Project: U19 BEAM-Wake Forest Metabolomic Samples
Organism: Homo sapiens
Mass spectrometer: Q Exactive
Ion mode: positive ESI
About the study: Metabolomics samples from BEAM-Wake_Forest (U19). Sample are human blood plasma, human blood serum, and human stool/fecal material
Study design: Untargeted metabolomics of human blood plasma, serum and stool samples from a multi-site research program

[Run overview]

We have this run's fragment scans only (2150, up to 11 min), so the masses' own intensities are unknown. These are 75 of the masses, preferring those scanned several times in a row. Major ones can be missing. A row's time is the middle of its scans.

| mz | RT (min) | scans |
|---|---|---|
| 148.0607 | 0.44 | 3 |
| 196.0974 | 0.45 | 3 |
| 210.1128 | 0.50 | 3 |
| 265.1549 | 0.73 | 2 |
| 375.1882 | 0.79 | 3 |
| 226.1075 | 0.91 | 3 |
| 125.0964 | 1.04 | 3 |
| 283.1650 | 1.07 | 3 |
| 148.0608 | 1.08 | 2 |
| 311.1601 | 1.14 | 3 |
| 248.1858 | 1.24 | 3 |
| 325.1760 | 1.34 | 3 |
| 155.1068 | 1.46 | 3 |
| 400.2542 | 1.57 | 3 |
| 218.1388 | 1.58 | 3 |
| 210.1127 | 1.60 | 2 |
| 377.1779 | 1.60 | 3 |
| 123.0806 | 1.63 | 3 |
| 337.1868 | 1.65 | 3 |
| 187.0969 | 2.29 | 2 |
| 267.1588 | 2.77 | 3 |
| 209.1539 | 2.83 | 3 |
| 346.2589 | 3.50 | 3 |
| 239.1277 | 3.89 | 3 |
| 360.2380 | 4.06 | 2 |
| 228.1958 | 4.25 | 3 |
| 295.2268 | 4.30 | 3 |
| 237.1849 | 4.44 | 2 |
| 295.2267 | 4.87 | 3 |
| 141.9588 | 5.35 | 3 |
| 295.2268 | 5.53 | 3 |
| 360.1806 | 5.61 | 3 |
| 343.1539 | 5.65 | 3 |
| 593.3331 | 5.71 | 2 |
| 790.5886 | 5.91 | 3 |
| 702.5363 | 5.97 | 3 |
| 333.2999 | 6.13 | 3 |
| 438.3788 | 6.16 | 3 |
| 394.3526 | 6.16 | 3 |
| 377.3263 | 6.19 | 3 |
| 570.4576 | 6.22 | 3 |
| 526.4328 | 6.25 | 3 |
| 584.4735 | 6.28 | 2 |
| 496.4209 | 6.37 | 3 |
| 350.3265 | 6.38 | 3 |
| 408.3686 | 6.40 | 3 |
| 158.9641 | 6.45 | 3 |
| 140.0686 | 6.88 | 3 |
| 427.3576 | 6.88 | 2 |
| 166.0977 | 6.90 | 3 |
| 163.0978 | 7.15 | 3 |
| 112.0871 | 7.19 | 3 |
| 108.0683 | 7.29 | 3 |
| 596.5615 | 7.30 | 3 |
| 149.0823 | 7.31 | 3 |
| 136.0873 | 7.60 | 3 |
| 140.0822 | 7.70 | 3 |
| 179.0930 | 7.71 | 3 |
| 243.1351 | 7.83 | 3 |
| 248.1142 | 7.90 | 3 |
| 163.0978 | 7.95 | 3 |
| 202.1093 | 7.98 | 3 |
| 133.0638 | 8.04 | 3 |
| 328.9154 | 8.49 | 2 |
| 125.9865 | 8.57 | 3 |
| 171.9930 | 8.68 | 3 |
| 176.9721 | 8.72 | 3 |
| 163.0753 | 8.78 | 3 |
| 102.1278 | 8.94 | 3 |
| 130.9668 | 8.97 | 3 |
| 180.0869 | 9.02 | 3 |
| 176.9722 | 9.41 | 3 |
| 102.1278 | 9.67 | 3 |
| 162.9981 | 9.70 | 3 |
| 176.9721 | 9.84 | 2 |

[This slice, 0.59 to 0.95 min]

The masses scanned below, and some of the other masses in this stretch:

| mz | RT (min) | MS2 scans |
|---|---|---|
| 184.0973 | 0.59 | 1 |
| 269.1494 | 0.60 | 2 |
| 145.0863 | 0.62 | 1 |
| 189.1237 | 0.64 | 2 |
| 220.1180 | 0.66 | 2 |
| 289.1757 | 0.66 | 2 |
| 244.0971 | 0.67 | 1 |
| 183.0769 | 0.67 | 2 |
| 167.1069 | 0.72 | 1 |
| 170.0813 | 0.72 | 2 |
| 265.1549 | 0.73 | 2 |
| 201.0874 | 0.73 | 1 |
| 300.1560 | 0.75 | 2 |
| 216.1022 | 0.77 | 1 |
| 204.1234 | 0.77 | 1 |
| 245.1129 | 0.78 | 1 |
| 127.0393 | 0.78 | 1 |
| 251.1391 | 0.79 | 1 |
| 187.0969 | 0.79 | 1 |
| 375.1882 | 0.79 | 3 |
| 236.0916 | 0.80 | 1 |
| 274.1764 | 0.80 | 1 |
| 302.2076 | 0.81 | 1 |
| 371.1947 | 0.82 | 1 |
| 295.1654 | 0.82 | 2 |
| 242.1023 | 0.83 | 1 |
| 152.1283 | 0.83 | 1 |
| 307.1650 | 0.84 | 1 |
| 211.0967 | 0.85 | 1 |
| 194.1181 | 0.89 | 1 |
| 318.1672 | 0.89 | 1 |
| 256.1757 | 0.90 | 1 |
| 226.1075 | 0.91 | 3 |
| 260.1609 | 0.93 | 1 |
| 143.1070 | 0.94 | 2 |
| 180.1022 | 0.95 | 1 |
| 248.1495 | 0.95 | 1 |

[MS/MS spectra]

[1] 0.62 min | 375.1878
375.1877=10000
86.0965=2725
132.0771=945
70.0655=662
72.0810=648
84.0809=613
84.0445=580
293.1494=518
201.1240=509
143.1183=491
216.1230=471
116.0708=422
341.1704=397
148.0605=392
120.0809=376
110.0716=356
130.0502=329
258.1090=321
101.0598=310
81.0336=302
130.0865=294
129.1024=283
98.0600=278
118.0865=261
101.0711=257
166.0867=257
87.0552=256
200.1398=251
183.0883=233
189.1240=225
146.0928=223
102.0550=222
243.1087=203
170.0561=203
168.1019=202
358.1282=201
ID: C15H27N4O7+; most likely C15H26N4O7 as [M+H]+. No structure assigned. This scan alone may not settle the call.
Peak assignments:
m/z 70.0655 C4H8N+
m/z 72.0810 C4H10N+
m/z 81.0336 C5H5O+
m/z 84.0445 C4H6NO+
m/z 84.0809 C5H10N+
m/z 86.0965 C5H12N+
m/z 87.0552 C3H7N2O+
m/z 98.0600 C5H8NO+
m/z 101.0598 C5H9O2+
m/z 101.0711 C4H9N2O+
m/z 102.0550 C4H8NO2+
m/z 110.0716 C5H8N3+
m/z 116.0708 C5H10NO2+
m/z 118.0865 C5H12NO2+
m/z 120.0809 C8H10N+
m/z 129.1024 C6H13N2O+
m/z 130.0502 C5H8NO3+
m/z 130.0865 C6H12NO2+
m/z 132.0771 C4H10N3O2+
m/z 143.1183 C7H15N2O+
m/z 146.0928 C5H12N3O2+
m/z 148.0605 C5H10NO4+
m/z 166.0867 C9H12NO2+
m/z 168.1019 C9H14NO2+
m/z 170.0561 C6H8N3O3+
m/z 183.0883 C7H11N4O2+
m/z 189.1240 C8H17N2O3+
m/z 200.1398 C9H18N3O2+
m/z 201.1240 C9H17N2O3+
m/z 216.1230 C10H18NO4+
m/z 243.1087 C9H15N4O4+
m/z 258.1090 C10H16N3O5+
m/z 375.1877 precursor

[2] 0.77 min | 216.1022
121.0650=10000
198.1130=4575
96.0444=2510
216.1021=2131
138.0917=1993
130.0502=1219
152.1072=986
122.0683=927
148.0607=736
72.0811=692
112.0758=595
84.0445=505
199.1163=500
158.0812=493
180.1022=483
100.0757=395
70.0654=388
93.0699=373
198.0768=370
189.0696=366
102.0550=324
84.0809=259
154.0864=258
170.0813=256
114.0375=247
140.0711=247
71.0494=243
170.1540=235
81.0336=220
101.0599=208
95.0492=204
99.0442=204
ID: Tentative composition C13H14NO2+.
Peak assignments:
m/z 84.0445 C4H6NO+
m/z 96.0444 C5H6NO+
m/z 112.0758 C6H10NO+
m/z 121.0650 C8H9O+
m/z 216.1021 precursor

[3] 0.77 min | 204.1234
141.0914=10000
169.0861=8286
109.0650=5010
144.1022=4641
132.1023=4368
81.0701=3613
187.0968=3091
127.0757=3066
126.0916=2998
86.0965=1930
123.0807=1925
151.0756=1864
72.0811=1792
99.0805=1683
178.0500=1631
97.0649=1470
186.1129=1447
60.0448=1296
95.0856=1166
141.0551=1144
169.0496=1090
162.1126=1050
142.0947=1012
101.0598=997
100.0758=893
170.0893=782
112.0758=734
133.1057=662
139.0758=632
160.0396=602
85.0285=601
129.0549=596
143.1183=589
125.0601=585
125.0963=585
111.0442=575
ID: The ion is C9H18NO4+.
Peak assignments:
m/z 60.0448 C2H6NO+
m/z 72.0811 C4H10N+
m/z 81.0701 C6H9+
m/z 85.0285 C4H5O2+
m/z 86.0965 C5H12N+
m/z 95.0856 C7H11+
m/z 97.0649 C6H9O+
m/z 99.0805 C6H11O+
m/z 100.0758 C5H10NO+
m/z 101.0598 C5H9O2+
m/z 109.0650 C7H9O+
m/z 111.0442 C6H7O2+
m/z 112.0758 C6H10NO+
m/z 123.0807 C8H11O+
m/z 125.0601 C7H9O2+
m/z 125.0963 C8H13O+
m/z 126.0916 C7H12NO+
m/z 127.0757 C7H11O2+
m/z 129.0549 C6H9O3+
m/z 132.1023 C6H14NO2+
m/z 139.0758 C8H11O2+
m/z 141.0551 C7H9O3+
m/z 141.0914 C8H13O2+
m/z 144.1022 C7H14NO2+
m/z 151.0756 C9H11O2+
m/z 162.1126 C7H16NO3+
m/z 169.0861 C9H13O3+
m/z 186.1129 C9H16NO3+
m/z 187.0968 C9H15O4+

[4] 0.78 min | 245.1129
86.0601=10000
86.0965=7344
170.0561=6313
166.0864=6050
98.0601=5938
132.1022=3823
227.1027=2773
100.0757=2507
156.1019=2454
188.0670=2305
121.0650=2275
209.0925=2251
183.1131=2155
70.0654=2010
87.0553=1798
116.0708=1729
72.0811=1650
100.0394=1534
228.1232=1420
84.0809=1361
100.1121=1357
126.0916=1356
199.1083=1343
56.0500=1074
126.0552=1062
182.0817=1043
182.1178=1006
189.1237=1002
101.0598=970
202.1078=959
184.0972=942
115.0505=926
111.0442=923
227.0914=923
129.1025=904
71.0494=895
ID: C10H17N2O5+; most likely C10H16N2O5 as [M+H]+. No structure assigned. Class: Carboxylic acids and derivatives.
Peak assignments:
m/z 56.0500 C3H6N+
m/z 70.0654 C4H8N+
m/z 71.0494 C4H7O+
m/z 72.0811 C4H10N+
m/z 84.0809 C5H10N+
m/z 86.0601 C4H8NO+
m/z 86.0965 C5H12N+
m/z 87.0553 C3H7N2O+
m/z 98.0601 C5H8NO+
m/z 100.0394 C4H6NO2+
m/z 100.0757 C5H10NO+
m/z 100.1121 C6H14N+
m/z 101.0598 C5H9O2+
m/z 111.0442 C6H7O2+
m/z 115.0505 C4H7N2O2+
m/z 116.0708 C5H10NO2+
m/z 121.0650 C8H9O+
m/z 126.0552 C6H8NO2+
m/z 126.0916 C7H12NO+
m/z 129.1025 C6H13N2O+
m/z 132.1022 C6H14NO2+
m/z 156.1019 C8H14NO2+
m/z 166.0864 C9H12NO2+
m/z 182.0817 C9H12NO3+
m/z 183.1131 C9H15N2O2+
m/z 184.0972 C9H14NO3+
m/z 189.1237 C8H17N2O3+
m/z 199.1083 C9H15N2O3+
m/z 202.1078 C9H16NO4+
m/z 209.0925 C10H13N2O3+
m/z 227.1027 C10H15N2O4+

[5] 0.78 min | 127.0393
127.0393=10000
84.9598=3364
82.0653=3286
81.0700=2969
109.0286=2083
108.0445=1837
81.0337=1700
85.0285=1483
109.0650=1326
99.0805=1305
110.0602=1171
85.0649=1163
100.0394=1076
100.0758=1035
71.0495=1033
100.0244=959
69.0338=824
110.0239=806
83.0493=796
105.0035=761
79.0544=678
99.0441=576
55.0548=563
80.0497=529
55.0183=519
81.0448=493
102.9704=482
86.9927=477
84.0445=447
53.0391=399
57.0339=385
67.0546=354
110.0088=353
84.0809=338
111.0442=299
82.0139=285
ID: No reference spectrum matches. No formula scored well. Neutral losses: H2O to 109.0286, C2H2O to 85.0285, CO2 to 83.0493, CH2O2 to 81.0337. Small ions: 111.0442 C6H7O2+, 109.0286 C6H5O2+, 99.0441 C5H7O2+, 85.0285 C4H5O2+, 83.0493 C5H7O+, 81.0448 C4H5N2+, 81.0337 C5H5O+, 79.0544 C6H7+, 71.0495 C4H7O+, 69.0338 C4H5O+, 67.0546 C5H7+, 57.0339 C3H5O+, 55.0548 C4H7+, 55.0183 C3H3O+, 53.0391 C4H5+.

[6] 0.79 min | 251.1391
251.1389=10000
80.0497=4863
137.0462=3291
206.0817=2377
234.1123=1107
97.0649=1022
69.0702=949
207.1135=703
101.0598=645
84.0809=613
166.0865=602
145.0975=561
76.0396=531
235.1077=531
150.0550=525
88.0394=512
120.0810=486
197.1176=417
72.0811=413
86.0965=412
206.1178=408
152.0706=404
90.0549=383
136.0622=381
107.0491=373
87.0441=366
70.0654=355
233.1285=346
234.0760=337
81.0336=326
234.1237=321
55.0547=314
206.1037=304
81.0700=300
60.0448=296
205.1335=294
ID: Tentative composition C13H19N2O3+.
Peak assignments:
m/z 55.0547 C4H7+
m/z 60.0448 C2H6NO+
m/z 69.0702 C5H9+
m/z 70.0654 C4H8N+
m/z 72.0811 C4H10N+
m/z 76.0396 C2H6NO2+
m/z 80.0497 C5H6N+
m/z 81.0336 C5H5O+
m/z 81.0700 C6H9+
m/z 84.0809 C5H10N+
m/z 86.0965 C5H12N+
m/z 87.0441 C4H7O2+
m/z 88.0394 C3H6NO2+
m/z 90.0549 C3H8NO2+
m/z 97.0649 C6H9O+
m/z 101.0598 C5H9O2+
m/z 107.0491 C7H7O+
m/z 120.0810 C8H10N+
m/z 145.0975 C6H13N2O2+
m/z 150.0550 C8H8NO2+
m/z 152.0706 C8H10NO2+
m/z 166.0865 C9H12NO2+
m/z 197.1176 C11H17O3+
m/z 205.1335 C12H17N2O+
m/z 206.0817 C11H12NO3+
m/z 206.1178 C12H16NO2+
m/z 207.1135 C11H15N2O2+
m/z 233.1285 C13H17N2O2+
m/z 234.1123 C13H16NO3+
m/z 235.1077 C12H15N2O3+
m/z 251.1389 precursor

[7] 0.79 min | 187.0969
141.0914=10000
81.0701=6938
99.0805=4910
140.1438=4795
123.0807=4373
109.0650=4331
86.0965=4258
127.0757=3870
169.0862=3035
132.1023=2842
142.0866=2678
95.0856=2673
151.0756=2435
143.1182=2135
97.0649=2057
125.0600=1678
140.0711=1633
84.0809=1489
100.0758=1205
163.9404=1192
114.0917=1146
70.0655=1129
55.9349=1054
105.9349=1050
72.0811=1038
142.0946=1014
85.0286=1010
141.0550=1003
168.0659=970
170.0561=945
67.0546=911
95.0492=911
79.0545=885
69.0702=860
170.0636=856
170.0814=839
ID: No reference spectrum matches. No formula scored well. Neutral losses: H2O to 169.0862, CH2O2 to 141.0914, C2H4O2 to 127.0757, CH2O2 + H2O to 123.0807. Small ions: 142.0866 C7H12NO2+, 141.0914 C8H13O2+, 141.0550 C7H9O3+, 140.0711 C7H10NO2+, 127.0757 C7H11O2+, 125.0600 C7H9O2+, 123.0807 C8H11O+, 114.0917 C6H12NO+, 109.0650 C7H9O+, 99.0805 C6H11O+, 97.0649 C6H9O+, 95.0856 C7H11+, 95.0492 C6H7O+, 85.0286 C4H5O2+, 84.0809 C5H10N+, 81.0701 C6H9+, 79.0545 C6H7+, 70.0655 C4H8N+, 69.0702 C5H9+, 67.0546 C5H7+.

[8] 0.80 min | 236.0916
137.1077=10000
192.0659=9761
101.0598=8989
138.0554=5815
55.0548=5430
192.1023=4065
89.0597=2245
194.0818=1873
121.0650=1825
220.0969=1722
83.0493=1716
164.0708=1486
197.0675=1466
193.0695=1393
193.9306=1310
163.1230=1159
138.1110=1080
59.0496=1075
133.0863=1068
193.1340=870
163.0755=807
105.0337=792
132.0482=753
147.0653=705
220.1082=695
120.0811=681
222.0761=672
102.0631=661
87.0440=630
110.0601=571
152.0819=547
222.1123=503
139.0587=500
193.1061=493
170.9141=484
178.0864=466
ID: Tentative composition C12H14NO4+. Another ion of the same compound would help confirm this.
Peak assignments:
m/z 55.0548 C4H7+
m/z 59.0496 C3H7O+
m/z 83.0493 C5H7O+
m/z 87.0440 C4H7O2+
m/z 89.0597 C4H9O2+
m/z 101.0598 C5H9O2+
m/z 105.0337 C7H5O+
m/z 110.0601 C6H8NO+
m/z 120.0811 C8H10N+
m/z 121.0650 C8H9O+
m/z 138.0554 C7H8NO2+
m/z 147.0653 C6H11O4+
m/z 163.0755 C10H11O2+
m/z 164.0708 C9H10NO2+
m/z 178.0864 C10H12NO2+
m/z 192.0659 C10H10NO3+
m/z 192.1023 C11H14NO2+
m/z 194.0818 C10H12NO3+
m/z 222.0761 C11H12NO4+

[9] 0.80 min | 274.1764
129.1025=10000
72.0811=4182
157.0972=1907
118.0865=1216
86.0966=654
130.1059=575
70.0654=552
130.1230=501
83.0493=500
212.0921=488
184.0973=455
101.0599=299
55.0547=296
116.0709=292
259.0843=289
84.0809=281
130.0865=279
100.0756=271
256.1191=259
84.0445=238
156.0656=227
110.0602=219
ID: C12H24N3O4+; most likely C12H23N3O4 as [M+H]+. No structure assigned.
Structure candidates for C12H23N3O4 [M+H]+, most likely first:
Gly-Val-Val, CC(C)C(NC(=O)C(NC(=O)CN)C(C)C)C(=O)O, p=0.45
Val-Gly-Val, CC(C)C(N)C(=O)NCC(=O)NC(C(=O)O)C(C)C, p=0.05
none of these, p=0.50
Peak assignments:
m/z 70.0654 C4H8N+
m/z 72.0811 C4H10N+
m/z 83.0493 C5H7O+
m/z 86.0966 C5H12N+
m/z 118.0865 C5H12NO2+
m/z 129.1025 C6H13N2O+
m/z 130.1230 C7H16NO+
m/z 157.0972 C7H13N2O2+
m/z 184.0973 C9H14NO3+

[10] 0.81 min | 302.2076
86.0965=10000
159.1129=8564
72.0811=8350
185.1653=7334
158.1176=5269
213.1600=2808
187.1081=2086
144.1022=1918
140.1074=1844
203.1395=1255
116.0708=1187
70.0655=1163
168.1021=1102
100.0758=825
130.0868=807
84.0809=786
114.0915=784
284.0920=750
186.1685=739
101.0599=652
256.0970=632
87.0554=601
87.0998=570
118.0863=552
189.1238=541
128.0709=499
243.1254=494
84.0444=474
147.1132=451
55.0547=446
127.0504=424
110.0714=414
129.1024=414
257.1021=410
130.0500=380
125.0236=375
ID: C14H28N3O4+; most likely C14H27N3O4 as [M+H]+. No structure assigned.
Peak assignments:
m/z 55.0547 C4H7+
m/z 70.0655 C4H8N+
m/z 72.0811 C4H10N+
m/z 84.0444 C4H6NO+
m/z 84.0809 C5H10N+
m/z 86.0965 C5H12N+
m/z 87.0554 C3H7N2O+
m/z 100.0758 C5H10NO+
m/z 101.0599 C5H9O2+
m/z 110.0714 C5H8N3+
m/z 114.0915 C6H12NO+
m/z 116.0708 C5H10NO2+
m/z 118.0863 C5H12NO2+
m/z 127.0504 C5H7N2O2+
m/z 128.0709 C6H10NO2+
m/z 129.1024 C6H13N2O+
m/z 130.0868 C6H12NO2+
m/z 140.1074 C8H14NO+
m/z 144.1022 C7H14NO2+
m/z 147.1132 C6H15N2O2+
m/z 158.1176 C8H16NO2+
m/z 159.1129 C7H15N2O2+
m/z 168.1021 C9H14NO2+
m/z 185.1653 C10H21N2O+
m/z 187.1081 C8H15N2O3+
m/z 189.1238 C8H17N2O3+
m/z 203.1395 C9H19N2O3+
m/z 213.1600 C11H21N2O2+

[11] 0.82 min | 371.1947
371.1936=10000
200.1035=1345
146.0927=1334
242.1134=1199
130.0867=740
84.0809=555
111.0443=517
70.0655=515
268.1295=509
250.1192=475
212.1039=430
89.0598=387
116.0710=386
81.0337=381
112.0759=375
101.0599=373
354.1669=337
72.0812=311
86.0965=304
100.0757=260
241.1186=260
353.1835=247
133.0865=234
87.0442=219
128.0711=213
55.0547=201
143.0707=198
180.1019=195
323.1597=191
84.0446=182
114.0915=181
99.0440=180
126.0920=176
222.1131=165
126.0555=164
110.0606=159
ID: Tentative composition C16H27N4O6+.
Peak assignments:
m/z 55.0547 C4H7+
m/z 70.0655 C4H8N+
m/z 72.0812 C4H10N+
m/z 81.0337 C5H5O+
m/z 84.0446 C4H6NO+
m/z 84.0809 C5H10N+
m/z 86.0965 C5H12N+
m/z 87.0442 C4H7O2+
m/z 89.0598 C4H9O2+
m/z 99.0440 C5H7O2+
m/z 100.0757 C5H10NO+
m/z 101.0599 C5H9O2+
m/z 110.0606 C6H8NO+
m/z 111.0443 C6H7O2+
m/z 112.0759 C6H10NO+
m/z 114.0915 C6H12NO+
m/z 116.0710 C5H10NO2+
m/z 126.0555 C6H8NO2+
m/z 126.0920 C7H12NO+
m/z 128.0711 C6H10NO2+
m/z 130.0867 C6H12NO2+
m/z 133.0865 C6H13O3+
m/z 143.0707 C7H11O3+
m/z 146.0927 C5H12N3O2+
m/z 180.1019 C10H14NO2+
m/z 200.1035 C8H14N3O3+
m/z 212.1039 C9H14N3O3+
m/z 222.1131 C12H16NO3+
m/z 241.1186 C11H17N2O4+
m/z 242.1134 C10H16N3O4+
m/z 250.1192 C12H16N3O3+
m/z 268.1295 C12H18N3O4+
m/z 353.1835 C16H25N4O5+
m/z 354.1669 C16H24N3O6+
m/z 371.1936 precursor

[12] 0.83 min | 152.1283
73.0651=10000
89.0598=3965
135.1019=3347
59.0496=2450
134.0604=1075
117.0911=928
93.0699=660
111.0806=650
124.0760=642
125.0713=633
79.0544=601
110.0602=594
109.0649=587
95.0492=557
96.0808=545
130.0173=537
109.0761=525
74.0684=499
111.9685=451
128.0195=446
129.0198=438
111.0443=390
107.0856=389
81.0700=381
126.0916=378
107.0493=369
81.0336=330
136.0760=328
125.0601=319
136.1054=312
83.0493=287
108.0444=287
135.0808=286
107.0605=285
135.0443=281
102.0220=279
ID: Tentatively 2-(2-Ethoxyethoxy)ethanol, CCOCCOCCO (C6H14O3, [M+NH4]+). Class: Organooxygen compounds.
Structure candidates for C6H14O3 [M+NH4]+, most likely first:
2-(2-Ethoxyethoxy)ethanol, CCOCCOCCO, p=0.69
none of these, p=0.31
Peak assignments:
m/z 59.0496 C3H7O+
m/z 73.0651 C4H9O+
m/z 89.0598 C4H9O2+
m/z 117.0911 C6H13O2+
m/z 135.1019 C6H15O3+

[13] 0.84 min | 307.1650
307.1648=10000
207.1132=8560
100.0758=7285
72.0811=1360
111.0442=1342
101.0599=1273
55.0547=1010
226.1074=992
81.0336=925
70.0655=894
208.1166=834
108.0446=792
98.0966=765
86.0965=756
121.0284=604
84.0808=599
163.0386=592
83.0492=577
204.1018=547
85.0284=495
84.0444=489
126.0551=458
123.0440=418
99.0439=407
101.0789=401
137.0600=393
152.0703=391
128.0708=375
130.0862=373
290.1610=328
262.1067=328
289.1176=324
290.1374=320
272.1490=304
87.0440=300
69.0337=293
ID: Tentative composition C16H23N2O4+. Another ion of the same compound would help confirm this.
Peak assignments:
m/z 55.0547 C4H7+
m/z 70.0655 C4H8N+
m/z 72.0811 C4H10N+
m/z 81.0336 C5H5O+
m/z 83.0492 C5H7O+
m/z 84.0444 C4H6NO+
m/z 84.0808 C5H10N+
m/z 85.0284 C4H5O2+
m/z 86.0965 C5H12N+
m/z 98.0966 C6H12N+
m/z 99.0439 C5H7O2+
m/z 100.0758 C5H10NO+
m/z 101.0599 C5H9O2+
m/z 108.0446 C6H6NO+
m/z 111.0442 C6H7O2+
m/z 121.0284 C7H5O2+
m/z 123.0440 C7H7O2+
m/z 126.0551 C6H8NO2+
m/z 128.0708 C6H10NO2+
m/z 130.0862 C6H12NO2+
m/z 137.0600 C8H9O2+
m/z 152.0703 C8H10NO2+
m/z 163.0386 C9H7O3+
m/z 204.1018 C12H14NO2+
m/z 207.1132 C11H15N2O2+
m/z 226.1074 C11H16NO4+
m/z 307.1648 precursor

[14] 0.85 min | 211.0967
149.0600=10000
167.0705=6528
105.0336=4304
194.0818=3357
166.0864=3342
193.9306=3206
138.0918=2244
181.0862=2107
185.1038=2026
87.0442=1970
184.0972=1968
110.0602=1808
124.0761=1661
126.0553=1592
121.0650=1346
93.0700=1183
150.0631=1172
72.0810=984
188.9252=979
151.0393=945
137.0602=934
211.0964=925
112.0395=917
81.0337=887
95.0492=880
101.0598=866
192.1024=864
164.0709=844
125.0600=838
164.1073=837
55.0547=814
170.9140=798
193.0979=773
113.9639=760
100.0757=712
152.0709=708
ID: The ion is C11H15O4+.
Structure candidates for C11H14O4 [M+H]+, most likely first:
2-(2-Hydroxyethoxy)ethyl benzoate, O=C(OCCOCCO)c1ccccc1, p=0.09
3-(1,4-dioxaspiro[4.5]dec-7-en-7-yl)prop-2-enoic acid, O=C(O)C=CC1=CCCC2(C1)OCCO2, p=0.03
none of these, p=0.88
Peak assignments:
m/z 55.0547 C4H7+
m/z 81.0337 C5H5O+
m/z 87.0442 C4H7O2+
m/z 93.0700 C7H9+
m/z 95.0492 C6H7O+
m/z 101.0598 C5H9O2+
m/z 105.0336 C7H5O+
m/z 121.0650 C8H9O+
m/z 125.0600 C7H9O2+
m/z 137.0602 C8H9O2+
m/z 149.0600 C9H9O2+
m/z 151.0393 C8H7O3+
m/z 167.0705 C9H11O3+
m/z 181.0862 C10H13O3+
m/z 211.0964 precursor

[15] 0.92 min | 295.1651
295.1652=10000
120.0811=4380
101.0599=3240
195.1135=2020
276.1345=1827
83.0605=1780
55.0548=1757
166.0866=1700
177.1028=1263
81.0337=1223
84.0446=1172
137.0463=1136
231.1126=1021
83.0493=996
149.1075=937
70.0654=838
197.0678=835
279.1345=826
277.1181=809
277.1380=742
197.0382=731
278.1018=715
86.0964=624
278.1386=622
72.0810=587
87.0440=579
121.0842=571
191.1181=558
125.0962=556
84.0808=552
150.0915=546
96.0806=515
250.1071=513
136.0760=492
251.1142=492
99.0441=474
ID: C15H23N2O4+; most likely C15H22N2O4 as [M+H]+. No structure assigned.
Peak assignments:
m/z 55.0548 C4H7+
m/z 70.0654 C4H8N+
m/z 72.0810 C4H10N+
m/z 81.0337 C5H5O+
m/z 83.0493 C5H7O+
m/z 83.0605 C4H7N2+
m/z 84.0446 C4H6NO+
m/z 84.0808 C5H10N+
m/z 86.0964 C5H12N+
m/z 87.0440 C4H7O2+
m/z 96.0806 C6H10N+
m/z 99.0441 C5H7O2+
m/z 101.0599 C5H9O2+
m/z 120.0811 C8H10N+
m/z 125.0962 C8H13O+
m/z 136.0760 C8H10NO+
m/z 149.1075 C9H13N2+
m/z 150.0915 C9H12NO+
m/z 166.0866 C9H12NO2+
m/z 177.1028 C10H13N2O+
m/z 191.1181 C11H15N2O+
m/z 195.1135 C10H15N2O2+
m/z 197.0678 C9H11NO4+•
m/z 231.1126 C13H15N2O2+
m/z 250.1071 C13H16NO4+
m/z 278.1386 C15H20NO4+
m/z 279.1345 C14H19N2O4+
m/z 295.1652 precursor

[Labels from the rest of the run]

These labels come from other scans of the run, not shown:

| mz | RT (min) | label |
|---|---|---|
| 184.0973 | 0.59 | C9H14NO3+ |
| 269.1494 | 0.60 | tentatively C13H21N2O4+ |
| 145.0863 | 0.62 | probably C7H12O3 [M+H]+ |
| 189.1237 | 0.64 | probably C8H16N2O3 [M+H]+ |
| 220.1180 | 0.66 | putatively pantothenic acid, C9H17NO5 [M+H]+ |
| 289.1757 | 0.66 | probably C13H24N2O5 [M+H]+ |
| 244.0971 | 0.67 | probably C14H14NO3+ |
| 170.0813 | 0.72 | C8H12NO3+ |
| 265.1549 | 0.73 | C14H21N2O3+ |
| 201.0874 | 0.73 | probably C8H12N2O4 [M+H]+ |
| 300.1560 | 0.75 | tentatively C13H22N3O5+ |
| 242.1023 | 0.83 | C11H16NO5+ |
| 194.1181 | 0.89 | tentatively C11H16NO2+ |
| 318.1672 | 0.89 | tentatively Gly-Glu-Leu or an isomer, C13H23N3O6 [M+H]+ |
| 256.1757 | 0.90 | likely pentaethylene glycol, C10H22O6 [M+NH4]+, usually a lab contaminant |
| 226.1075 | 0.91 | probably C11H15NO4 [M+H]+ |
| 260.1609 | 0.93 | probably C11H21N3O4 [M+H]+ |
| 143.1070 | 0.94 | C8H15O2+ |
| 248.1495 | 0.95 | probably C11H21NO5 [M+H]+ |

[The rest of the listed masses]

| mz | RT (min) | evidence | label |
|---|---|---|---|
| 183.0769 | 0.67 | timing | probably [M+H-H2O]+ of the molecule that gives 201.0874 (C8H12N2O4) |
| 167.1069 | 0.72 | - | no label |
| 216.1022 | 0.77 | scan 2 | tentatively C13H14NO2+ |
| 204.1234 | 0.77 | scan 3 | C9H18NO4+ |
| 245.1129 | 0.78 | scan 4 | probably C10H16N2O5 [M+H]+ |
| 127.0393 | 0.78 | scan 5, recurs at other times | no label (perhaps background, or a peak's tail) |
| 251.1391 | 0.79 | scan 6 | tentatively C13H19N2O3+ |
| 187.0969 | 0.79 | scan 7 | no label |
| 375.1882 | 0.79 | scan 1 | probably C15H26N4O7 [M+H]+ |
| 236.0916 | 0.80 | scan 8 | tentatively C12H14NO4+ |
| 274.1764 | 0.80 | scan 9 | probably C12H23N3O4 [M+H]+ |
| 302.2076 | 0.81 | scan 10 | probably C14H27N3O4 [M+H]+ |
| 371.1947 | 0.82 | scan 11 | tentatively C16H27N4O6+ |
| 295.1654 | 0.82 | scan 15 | probably C15H22N2O4 [M+H]+ |
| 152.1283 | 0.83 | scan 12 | tentatively 2-(2-Ethoxyethoxy)ethanol, C6H14O3 [M+NH4]+, usually a lab contaminant |
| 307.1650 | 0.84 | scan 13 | tentatively C16H23N2O4+ |
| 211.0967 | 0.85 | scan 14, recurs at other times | C11H15O4+ (perhaps background, or a peak's tail) |
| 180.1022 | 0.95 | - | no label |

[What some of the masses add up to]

- At 0.73 min, 2 masses probably come from one molecule, C8H12N2O4: 201.0874 [M+H]+ and 183.0769 [M+H-H2O]+.